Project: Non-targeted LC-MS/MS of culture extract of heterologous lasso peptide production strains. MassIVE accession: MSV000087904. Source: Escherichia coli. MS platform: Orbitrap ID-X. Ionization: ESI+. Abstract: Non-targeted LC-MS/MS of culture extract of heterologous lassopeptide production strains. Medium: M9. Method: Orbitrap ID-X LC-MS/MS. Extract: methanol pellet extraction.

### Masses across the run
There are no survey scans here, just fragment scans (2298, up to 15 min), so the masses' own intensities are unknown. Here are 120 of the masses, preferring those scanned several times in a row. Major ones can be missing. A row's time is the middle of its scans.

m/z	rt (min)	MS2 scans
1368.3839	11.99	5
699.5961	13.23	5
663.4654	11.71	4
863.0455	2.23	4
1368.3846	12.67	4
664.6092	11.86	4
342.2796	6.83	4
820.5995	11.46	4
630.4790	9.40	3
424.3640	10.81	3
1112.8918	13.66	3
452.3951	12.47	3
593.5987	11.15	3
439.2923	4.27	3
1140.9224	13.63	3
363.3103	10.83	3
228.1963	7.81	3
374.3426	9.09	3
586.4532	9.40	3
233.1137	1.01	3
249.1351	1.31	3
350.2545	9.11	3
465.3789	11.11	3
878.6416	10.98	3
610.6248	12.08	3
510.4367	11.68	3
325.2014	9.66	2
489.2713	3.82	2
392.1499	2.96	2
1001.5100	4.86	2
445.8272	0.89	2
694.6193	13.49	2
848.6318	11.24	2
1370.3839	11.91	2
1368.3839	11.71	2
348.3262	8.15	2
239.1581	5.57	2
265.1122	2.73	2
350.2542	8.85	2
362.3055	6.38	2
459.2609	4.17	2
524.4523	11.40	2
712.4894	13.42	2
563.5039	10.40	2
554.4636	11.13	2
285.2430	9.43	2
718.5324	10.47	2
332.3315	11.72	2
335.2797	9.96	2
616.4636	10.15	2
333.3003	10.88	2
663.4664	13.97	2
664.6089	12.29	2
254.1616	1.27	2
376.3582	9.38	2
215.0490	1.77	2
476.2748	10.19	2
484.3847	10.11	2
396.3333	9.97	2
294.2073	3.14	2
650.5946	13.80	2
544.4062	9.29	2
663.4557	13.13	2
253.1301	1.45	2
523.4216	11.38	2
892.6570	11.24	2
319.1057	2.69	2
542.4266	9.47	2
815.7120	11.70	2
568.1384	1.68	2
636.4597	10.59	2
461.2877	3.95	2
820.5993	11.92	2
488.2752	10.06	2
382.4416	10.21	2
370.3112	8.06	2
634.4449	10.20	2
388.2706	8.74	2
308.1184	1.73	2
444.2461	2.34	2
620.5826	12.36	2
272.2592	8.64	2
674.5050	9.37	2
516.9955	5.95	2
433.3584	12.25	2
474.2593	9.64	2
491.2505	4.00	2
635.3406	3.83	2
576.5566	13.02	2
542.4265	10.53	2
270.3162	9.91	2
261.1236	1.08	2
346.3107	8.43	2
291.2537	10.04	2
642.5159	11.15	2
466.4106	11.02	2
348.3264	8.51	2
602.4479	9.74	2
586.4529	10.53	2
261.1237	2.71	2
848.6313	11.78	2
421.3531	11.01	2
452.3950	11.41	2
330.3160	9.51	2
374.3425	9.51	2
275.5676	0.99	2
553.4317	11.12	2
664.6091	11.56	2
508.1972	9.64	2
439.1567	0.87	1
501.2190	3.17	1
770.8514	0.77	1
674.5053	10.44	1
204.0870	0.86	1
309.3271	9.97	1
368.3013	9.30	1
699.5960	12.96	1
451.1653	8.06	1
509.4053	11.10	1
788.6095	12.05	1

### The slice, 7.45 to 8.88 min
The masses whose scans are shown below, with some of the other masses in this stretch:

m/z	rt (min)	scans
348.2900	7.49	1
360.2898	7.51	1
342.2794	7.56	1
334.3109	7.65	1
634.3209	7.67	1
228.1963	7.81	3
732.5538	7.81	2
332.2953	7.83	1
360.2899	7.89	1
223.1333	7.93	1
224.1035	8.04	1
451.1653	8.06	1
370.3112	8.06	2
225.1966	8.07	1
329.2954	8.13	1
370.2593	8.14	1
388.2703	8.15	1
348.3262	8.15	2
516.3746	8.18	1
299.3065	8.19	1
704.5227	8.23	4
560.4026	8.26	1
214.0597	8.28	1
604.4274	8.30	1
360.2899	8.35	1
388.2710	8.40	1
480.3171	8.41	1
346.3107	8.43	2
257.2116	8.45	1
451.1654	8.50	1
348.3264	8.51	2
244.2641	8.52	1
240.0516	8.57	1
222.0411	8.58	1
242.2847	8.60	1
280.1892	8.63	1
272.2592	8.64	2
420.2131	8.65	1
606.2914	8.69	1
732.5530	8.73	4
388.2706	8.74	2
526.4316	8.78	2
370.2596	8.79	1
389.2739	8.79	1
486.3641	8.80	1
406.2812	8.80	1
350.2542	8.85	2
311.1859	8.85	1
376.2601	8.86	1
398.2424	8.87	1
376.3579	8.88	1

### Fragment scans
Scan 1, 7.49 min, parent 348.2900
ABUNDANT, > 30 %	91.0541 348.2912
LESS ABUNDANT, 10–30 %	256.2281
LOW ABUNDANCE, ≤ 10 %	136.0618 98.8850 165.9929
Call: C22H38NO2+; most likely C22H38NO2 as [M]+. No structure assigned.
Ranked candidates for C22H38NO2 [M]+:
- C[N+](C)(CCCCCCCCCCCCC(=O)O)Cc1ccccc1 (in silico) (0.14)
- not listed (0.86)

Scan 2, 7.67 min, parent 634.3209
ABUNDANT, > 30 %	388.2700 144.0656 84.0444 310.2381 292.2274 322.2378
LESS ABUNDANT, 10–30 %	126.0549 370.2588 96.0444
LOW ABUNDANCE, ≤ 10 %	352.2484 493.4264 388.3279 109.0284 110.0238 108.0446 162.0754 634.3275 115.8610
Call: Small ions: 144.0656 C6H10NO3+, 126.0549 C6H8NO2+, 96.0444 C5H6NO+, 84.0444 C4H6NO+. Commonly read as 84.0444 (glutamate or glutamine fragment), though other structures fit. Candidate ion formulas, none certain: C31H49NNaO11+, score 0.27.

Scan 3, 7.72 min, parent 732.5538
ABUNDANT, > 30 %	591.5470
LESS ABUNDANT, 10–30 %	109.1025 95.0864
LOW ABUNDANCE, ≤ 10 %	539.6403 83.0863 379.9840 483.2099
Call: C40H79NO8P+; most likely C40H75O8P as [M+NH4]+. No structure assigned. A better scan would help confirm this.

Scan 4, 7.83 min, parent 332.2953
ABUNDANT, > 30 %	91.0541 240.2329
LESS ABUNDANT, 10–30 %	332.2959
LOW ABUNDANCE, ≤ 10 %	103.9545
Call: Assigned ions: 240.2329 C15H30NO+, 91.0541 C7H7+. C22H38NO+; most likely C22H37NO as [M+H]+. No structure assigned.
Ranked candidates for C22H37NO [M+H]+:
- N-Benzylpentadecanamide, CCCCCCCCCCCCCCC(=O)NCc1ccccc1 (0.14)
- CC(C)CCC1(CCNCc2ccccc2)CCOC(C(C)C)C1 (0.04)
- not listed (0.82)

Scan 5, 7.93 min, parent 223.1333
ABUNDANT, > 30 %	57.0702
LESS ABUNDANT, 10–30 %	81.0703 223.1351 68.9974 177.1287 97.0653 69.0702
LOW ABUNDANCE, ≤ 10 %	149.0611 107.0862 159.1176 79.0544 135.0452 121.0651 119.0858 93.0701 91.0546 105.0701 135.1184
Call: Assigned ions: 107.0862 C8H11+, 97.0653 C6H9O+, 81.0703 C6H9+, 69.0702 C5H9+, 68.9974 C3HO2+, 57.0702 C4H9+. C13H19O3+; most likely C13H18O3 as [M+H]+. No structure assigned.

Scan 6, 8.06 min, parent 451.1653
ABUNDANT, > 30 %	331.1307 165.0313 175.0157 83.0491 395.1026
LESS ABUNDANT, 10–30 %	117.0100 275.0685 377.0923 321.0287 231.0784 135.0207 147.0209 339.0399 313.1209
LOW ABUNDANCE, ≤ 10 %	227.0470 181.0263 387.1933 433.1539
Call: Precursor loses C4H8 to 395.1026. Peaks explained: 175.0157 C6H8O4P+, 165.0313 C5H10O4P+. Best ion formula, uncertain: C19H33O8P2+.

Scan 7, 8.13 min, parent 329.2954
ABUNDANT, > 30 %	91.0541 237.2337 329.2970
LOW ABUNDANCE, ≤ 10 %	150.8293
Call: C22H37N2+; most likely C22H36N2 as [M+H]+. No structure assigned. Likely class: Benzene and substituted derivatives.
Ranked candidates for C22H36N2 [M+H]+:
- 1-benzyl-3-heptyl-2-pentyl-2H-imidazole, CCCCCCCN1C=CN(Cc2ccccc2)C1CCCCC (0.11)
- 1-benzyl-4-methyl-2-undecyl-4,5-dihydroimidazole, CCCCCCCCCCCC1=NC(C)CN1Cc1ccccc1 (0.06)
- 1-benzyl-2-butyl-3-octyl-2H-imidazole, CCCCCCCCN1C=CN(Cc2ccccc2)C1CCCC (0.06)
- 1-benzyl-2,3-dihexyl-2H-imidazole, CCCCCCC1N(CCCCCC)C=CN1Cc1ccccc1 (0.06)
- 1-benzyl-2-heptyl-3-pentyl-2H-imidazole, CCCCCCCC1N(CCCCC)C=CN1Cc1ccccc1 (0.05)
- not listed (0.66)

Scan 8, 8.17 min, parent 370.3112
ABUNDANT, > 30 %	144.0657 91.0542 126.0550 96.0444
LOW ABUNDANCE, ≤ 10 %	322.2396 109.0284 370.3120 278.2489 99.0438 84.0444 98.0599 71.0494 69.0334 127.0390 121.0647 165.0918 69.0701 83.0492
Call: Best ion formula, uncertain: C25H40NO+. Another ion of the same compound would help confirm this. Some main peaks are unassigned, so the spectrum may be mixed.

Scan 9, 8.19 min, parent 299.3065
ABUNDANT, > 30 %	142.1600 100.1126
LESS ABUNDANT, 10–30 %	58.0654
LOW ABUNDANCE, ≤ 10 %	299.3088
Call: Assigned ions: 100.1126 C6H14N+, 58.0654 C3H8N+. Ion formula C18H39N2O+; adduct and structure open.

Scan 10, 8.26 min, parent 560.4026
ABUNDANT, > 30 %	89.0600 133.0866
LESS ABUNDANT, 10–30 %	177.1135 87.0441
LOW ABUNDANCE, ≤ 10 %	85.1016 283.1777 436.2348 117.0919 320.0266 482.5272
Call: Assigned ions: 133.0866 C6H13O3+, 117.0919 C6H13O2+, 89.0600 C4H9O2+, 87.0441 C4H7O2+, 85.1016 C6H13+. Tentatively CCCCCCOCCOCCOCCOCCOCCOCCOCCOCCOCCOCCO (C26H54O11, [M+NH4]+).
Ranked candidates for C26H54O11 [M+NH4]+:
- CCCCCCOCCOCCOCCOCCOCCOCCOCCOCCOCCOCCO (0.50)
- CCC(C)CCOCCOCCOCCOCCOCCOCCOCCOCCOCCOCCO (in silico) (0.03)
- not listed (0.47)

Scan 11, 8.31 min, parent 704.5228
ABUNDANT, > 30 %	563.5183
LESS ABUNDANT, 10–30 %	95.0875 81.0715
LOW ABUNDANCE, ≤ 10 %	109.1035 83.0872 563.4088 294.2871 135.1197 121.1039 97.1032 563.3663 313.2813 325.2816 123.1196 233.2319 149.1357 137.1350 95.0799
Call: C38H75NO8P+; most likely C38H74NO8P as [M+H]+. No structure assigned.
Ranked candidates for C38H74NO8P [M+H]+:
- CCCCCCCCCCCCCCCC(=O)OCC(COP(=O)(O)OCCN)OC(=O)CCCCCCCC1CC1CCCCCC (0.11)
- CCCCCCCCCCCCCCCC(=O)OC(COC(=O)CCCCCCCC1CC1CCCCCC)COP(=O)(O)OCCN (0.05)
- not listed (0.84)

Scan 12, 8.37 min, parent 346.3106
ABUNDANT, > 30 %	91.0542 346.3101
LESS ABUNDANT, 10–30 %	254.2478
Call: Fragment formulas: 254.2478 C16H32NO+, 91.0542 C7H7+. C23H40NO+; most likely C23H40NO as [M]+. No structure assigned. Likely class: Benzene and substituted derivatives.
Ranked candidates for C23H40NO [M]+:
- CC(=O)CCCCCCCCCCCC[N+](C)(C)Cc1ccccc1 (0.06)
- CCCCCCCCCCCC(=O)CC[N+](C)(C)Cc1ccccc1 (in silico) (0.04)
- CCCCCCCCC(=O)CCCCC[N+](C)(C)Cc1ccccc1 (in silico) (0.03)
- not listed (0.87)

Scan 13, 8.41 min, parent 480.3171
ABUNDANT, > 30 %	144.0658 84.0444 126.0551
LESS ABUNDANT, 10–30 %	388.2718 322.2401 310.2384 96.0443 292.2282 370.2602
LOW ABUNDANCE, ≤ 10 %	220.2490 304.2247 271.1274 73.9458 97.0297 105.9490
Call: Small ions: 144.0658 C6H10NO3+, 126.0551 C6H8NO2+, 96.0443 C5H6NO+, 84.0444 C4H6NO+. Commonly read as 84.0444 (glutamate or glutamine fragment), though other structures fit.

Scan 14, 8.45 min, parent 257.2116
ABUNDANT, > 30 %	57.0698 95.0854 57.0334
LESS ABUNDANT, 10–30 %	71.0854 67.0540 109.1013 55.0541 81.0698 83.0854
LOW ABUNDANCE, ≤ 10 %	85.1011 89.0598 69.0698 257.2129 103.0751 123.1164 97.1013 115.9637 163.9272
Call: Fragments: 95.0854 C7H11+, 71.0854 C5H11+, 57.0698 C4H9+, 57.0334 C3H5O+. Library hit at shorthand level: MG 12:0 | C15H30O4 | [M+H-H2O]+.

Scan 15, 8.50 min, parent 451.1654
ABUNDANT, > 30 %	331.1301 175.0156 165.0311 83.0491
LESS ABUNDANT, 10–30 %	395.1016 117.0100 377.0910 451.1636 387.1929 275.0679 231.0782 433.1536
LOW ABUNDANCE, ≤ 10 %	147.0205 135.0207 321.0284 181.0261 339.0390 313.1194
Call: Precursor loses H2O to 433.1536, C4H8 to 395.1016. Assigned ions: 395.1016 C15H25O8P2+, 175.0156 C6H8O4P+, 165.0311 C5H10O4P+, 83.0491 C5H7O+. Best ion formula, uncertain: C19H33O8P2+.

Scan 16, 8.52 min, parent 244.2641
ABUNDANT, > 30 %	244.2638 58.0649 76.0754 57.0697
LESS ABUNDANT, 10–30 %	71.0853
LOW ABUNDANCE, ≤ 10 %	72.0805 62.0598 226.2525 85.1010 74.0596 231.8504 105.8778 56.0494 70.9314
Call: Peaks explained: 76.0754 C3H10NO+, 58.0649 C3H8N+, 57.0697 C4H9+. C15H34NO+; most likely C15H33NO as [M+H]+. No structure assigned.

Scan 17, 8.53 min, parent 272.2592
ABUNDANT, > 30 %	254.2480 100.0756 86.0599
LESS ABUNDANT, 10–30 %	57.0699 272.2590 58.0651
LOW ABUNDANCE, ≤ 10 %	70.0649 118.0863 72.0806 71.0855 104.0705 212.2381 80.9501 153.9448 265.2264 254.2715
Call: Fragments: 254.2480 C16H32NO+, 100.0756 C5H10NO+. Ion formula C16H34NO2+; adduct and structure open.

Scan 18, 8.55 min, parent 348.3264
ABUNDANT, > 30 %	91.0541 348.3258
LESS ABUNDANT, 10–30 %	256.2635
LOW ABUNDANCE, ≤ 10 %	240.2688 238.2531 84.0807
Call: Assigned ions: 256.2635 C16H34NO+, 240.2688 C16H34N+, 91.0541 C7H7+. Ion formula C23H42NO+; adduct and structure open. Likely class: Benzene and substituted derivatives.

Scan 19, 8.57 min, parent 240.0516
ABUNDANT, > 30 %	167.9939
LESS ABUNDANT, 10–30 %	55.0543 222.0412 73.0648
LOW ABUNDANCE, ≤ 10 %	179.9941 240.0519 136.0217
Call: Peaks explained: 167.9939 C7H6NS2+, 55.0543 C4H7+. C11H14NOS2+; most likely C11H13NOS2 as [M+H]+. No structure assigned. Likely class: Benzothiazoles.
Ranked candidates for C11H13NOS2 [M+H]+:
- 3-(1,3-benzothiazol-2-ylsulfanyl)butan-2-ol, CC(O)C(C)Sc1nc2ccccc2s1 (0.23)
- 1-(1,3-benzothiazol-2-ylsulfanyl)butan-2-ol, CCC(O)CSc1nc2ccccc2s1 (0.16)
- 4-(1,3-benzothiazol-2-ylsulfanyl)butan-2-ol, CC(O)CCSc1nc2ccccc2s1 (0.05)
- not listed (0.56)

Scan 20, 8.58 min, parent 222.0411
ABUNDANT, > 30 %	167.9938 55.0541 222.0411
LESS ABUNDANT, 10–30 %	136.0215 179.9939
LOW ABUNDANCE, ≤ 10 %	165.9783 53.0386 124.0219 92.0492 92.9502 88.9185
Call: Elutes with scan 19, and together they fit one molecule, C11H13NOS2, as [M+H]+ there and [M+H-H2O]+ here. The ion is then C11H12NS2+.

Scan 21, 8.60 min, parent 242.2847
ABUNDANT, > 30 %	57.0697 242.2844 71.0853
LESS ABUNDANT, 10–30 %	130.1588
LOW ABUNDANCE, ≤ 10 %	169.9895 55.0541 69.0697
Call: Assigned product ions: 130.1588 C8H20N+, 71.0853 C5H11+, 57.0697 C4H9+. Ion formula C16H36N+; adduct and structure open.

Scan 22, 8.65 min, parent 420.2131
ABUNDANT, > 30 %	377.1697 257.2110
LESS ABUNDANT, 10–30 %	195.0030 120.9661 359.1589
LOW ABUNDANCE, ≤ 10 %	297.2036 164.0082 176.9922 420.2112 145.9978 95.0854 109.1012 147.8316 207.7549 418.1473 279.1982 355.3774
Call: Lipid LPE 12:0 (C17H36NO7P, [M+Na]+); chains and positions are not fixed.

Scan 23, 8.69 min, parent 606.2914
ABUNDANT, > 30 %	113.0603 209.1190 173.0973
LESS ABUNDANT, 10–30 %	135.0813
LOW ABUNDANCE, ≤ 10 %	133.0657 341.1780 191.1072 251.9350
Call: Peaks explained: 135.0813 C9H11O+, 113.0603 C6H9O2+. Ion formula C31H44NO11+; adduct and structure open. Likely class: Benzene and substituted derivatives.

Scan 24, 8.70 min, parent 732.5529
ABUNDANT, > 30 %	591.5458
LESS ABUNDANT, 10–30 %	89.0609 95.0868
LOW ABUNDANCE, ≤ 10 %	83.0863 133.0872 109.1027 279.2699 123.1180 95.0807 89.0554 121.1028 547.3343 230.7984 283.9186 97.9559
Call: Best ion formula, uncertain: C40H79NO8P+. A better scan would help confirm this.

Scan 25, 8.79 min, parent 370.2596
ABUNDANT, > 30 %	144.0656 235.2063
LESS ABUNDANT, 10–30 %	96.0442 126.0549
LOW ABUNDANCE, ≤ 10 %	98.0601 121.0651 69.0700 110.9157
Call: Fragment formulas: 235.2063 C16H27O+, 144.0656 C6H10NO3+, 96.0442 C5H6NO+. Ion formula C20H36NO5+; adduct and structure open.

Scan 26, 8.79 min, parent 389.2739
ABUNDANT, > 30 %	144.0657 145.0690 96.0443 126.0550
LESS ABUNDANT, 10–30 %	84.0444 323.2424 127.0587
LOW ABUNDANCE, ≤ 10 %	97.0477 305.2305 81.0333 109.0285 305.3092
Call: Best ion formula, uncertain: C20H38NO6+. What was isolated is the M+1 isotope of that ion.

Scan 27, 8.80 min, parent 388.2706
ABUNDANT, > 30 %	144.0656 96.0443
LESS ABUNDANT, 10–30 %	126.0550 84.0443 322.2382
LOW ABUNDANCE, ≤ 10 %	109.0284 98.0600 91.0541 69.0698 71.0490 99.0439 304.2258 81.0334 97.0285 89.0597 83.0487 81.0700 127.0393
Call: Fragment formulas: 144.0656 C6H10NO3+, 96.0443 C5H6NO+. Ion formula C20H38NO6+; adduct and structure open.

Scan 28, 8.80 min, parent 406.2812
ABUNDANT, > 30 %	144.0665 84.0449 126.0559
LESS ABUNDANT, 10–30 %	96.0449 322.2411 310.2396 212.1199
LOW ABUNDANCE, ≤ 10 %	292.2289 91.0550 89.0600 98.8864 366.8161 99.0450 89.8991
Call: Best ion formula, uncertain: C20H40NO7+. Another ion of the same compound would help confirm this.

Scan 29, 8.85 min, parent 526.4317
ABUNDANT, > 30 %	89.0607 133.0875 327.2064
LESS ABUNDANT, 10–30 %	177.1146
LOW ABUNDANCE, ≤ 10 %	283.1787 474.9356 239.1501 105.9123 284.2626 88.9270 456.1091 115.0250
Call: Ion formula C27H60NO8+; adduct and structure open. A better scan would help confirm this.

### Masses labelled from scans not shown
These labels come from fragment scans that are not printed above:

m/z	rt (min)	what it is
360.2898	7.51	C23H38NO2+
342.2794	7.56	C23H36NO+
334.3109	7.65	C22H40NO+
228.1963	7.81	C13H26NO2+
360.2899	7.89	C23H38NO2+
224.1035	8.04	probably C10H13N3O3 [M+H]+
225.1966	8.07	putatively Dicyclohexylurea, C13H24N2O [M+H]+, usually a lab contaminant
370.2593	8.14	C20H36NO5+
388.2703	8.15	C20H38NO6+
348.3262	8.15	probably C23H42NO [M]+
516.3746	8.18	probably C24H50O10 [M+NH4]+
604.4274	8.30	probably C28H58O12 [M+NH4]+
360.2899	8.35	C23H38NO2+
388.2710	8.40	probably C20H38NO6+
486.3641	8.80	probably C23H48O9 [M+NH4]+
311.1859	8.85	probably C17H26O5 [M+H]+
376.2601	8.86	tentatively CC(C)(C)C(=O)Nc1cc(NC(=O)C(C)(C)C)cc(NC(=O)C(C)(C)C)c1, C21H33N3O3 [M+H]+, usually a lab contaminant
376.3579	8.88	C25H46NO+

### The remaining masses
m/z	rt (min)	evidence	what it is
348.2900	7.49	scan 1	probably C22H38NO2 [M]+
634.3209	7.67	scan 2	unassigned
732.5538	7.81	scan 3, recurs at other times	probably C40H75O8P [M+NH4]+ (perhaps background, or a peak's tail)
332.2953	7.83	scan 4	probably C22H37NO [M+H]+
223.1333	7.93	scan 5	probably C13H18O3 [M+H]+
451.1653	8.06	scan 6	tentatively C19H33O8P2+
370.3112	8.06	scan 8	tentatively C25H40NO+ (the spectrum may be mixed)
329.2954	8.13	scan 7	probably C22H36N2 [M+H]+
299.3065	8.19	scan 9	probably C18H39N2O+
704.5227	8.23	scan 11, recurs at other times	probably C38H74NO8P [M+H]+ (perhaps background, or a peak's tail)
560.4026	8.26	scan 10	tentatively CCCCCCOCCOCCOCCOCCOCCOCCOCCOCCOCCOCCO, C26H54O11 [M+NH4]+, usually a lab contaminant
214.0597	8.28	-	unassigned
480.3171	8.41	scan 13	unassigned
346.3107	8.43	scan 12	probably C23H40NO [M]+
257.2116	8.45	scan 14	putatively MG 12:0, C15H30O4 [M+H-H2O]+
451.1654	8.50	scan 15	tentatively C19H33O8P2+
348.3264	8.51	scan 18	C23H42NO+
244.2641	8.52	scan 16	probably C15H33NO [M+H]+
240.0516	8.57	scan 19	probably C11H13NOS2 [M+H]+
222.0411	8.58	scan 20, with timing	probably [M+H-H2O]+ of the molecule that gives 240.0516 (C11H13NOS2)
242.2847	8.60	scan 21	C16H36N+
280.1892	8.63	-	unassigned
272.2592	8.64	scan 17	C16H34NO2+
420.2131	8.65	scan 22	LPE 12:0, C17H36NO7P [M+Na]+, often an added standard
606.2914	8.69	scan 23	C31H44NO11+
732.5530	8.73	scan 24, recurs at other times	tentatively C40H79NO8P+ (perhaps background, or a peak's tail)
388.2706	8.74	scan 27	C20H38NO6+
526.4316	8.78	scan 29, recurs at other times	probably C27H60NO8+ (perhaps background, or a peak's tail)
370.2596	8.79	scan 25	C20H36NO5+
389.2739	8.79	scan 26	perhaps an isotope peak of C20H38NO6+
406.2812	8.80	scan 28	tentatively C20H40NO7+
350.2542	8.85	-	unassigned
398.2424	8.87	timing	probably [M+Na]+ of the molecule that gives 376.2601 (C21H33N3O3), usually a lab contaminant

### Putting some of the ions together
- At 8.57 min, 2 masses probably come from one molecule, C11H13NOS2: 240.0516 [M+H]+ and 222.0411 [M+H-H2O]+.
- At 8.86 min, 2 masses probably come from one molecule, tentatively CC(C)(C)C(=O)Nc1cc(NC(=O)C(C)(C)C)cc(NC(=O)C(C)(C)C)c1 (C21H33N3O3), usually a lab contaminant: 376.2601 [M+H]+ and 398.2424 [M+Na]+.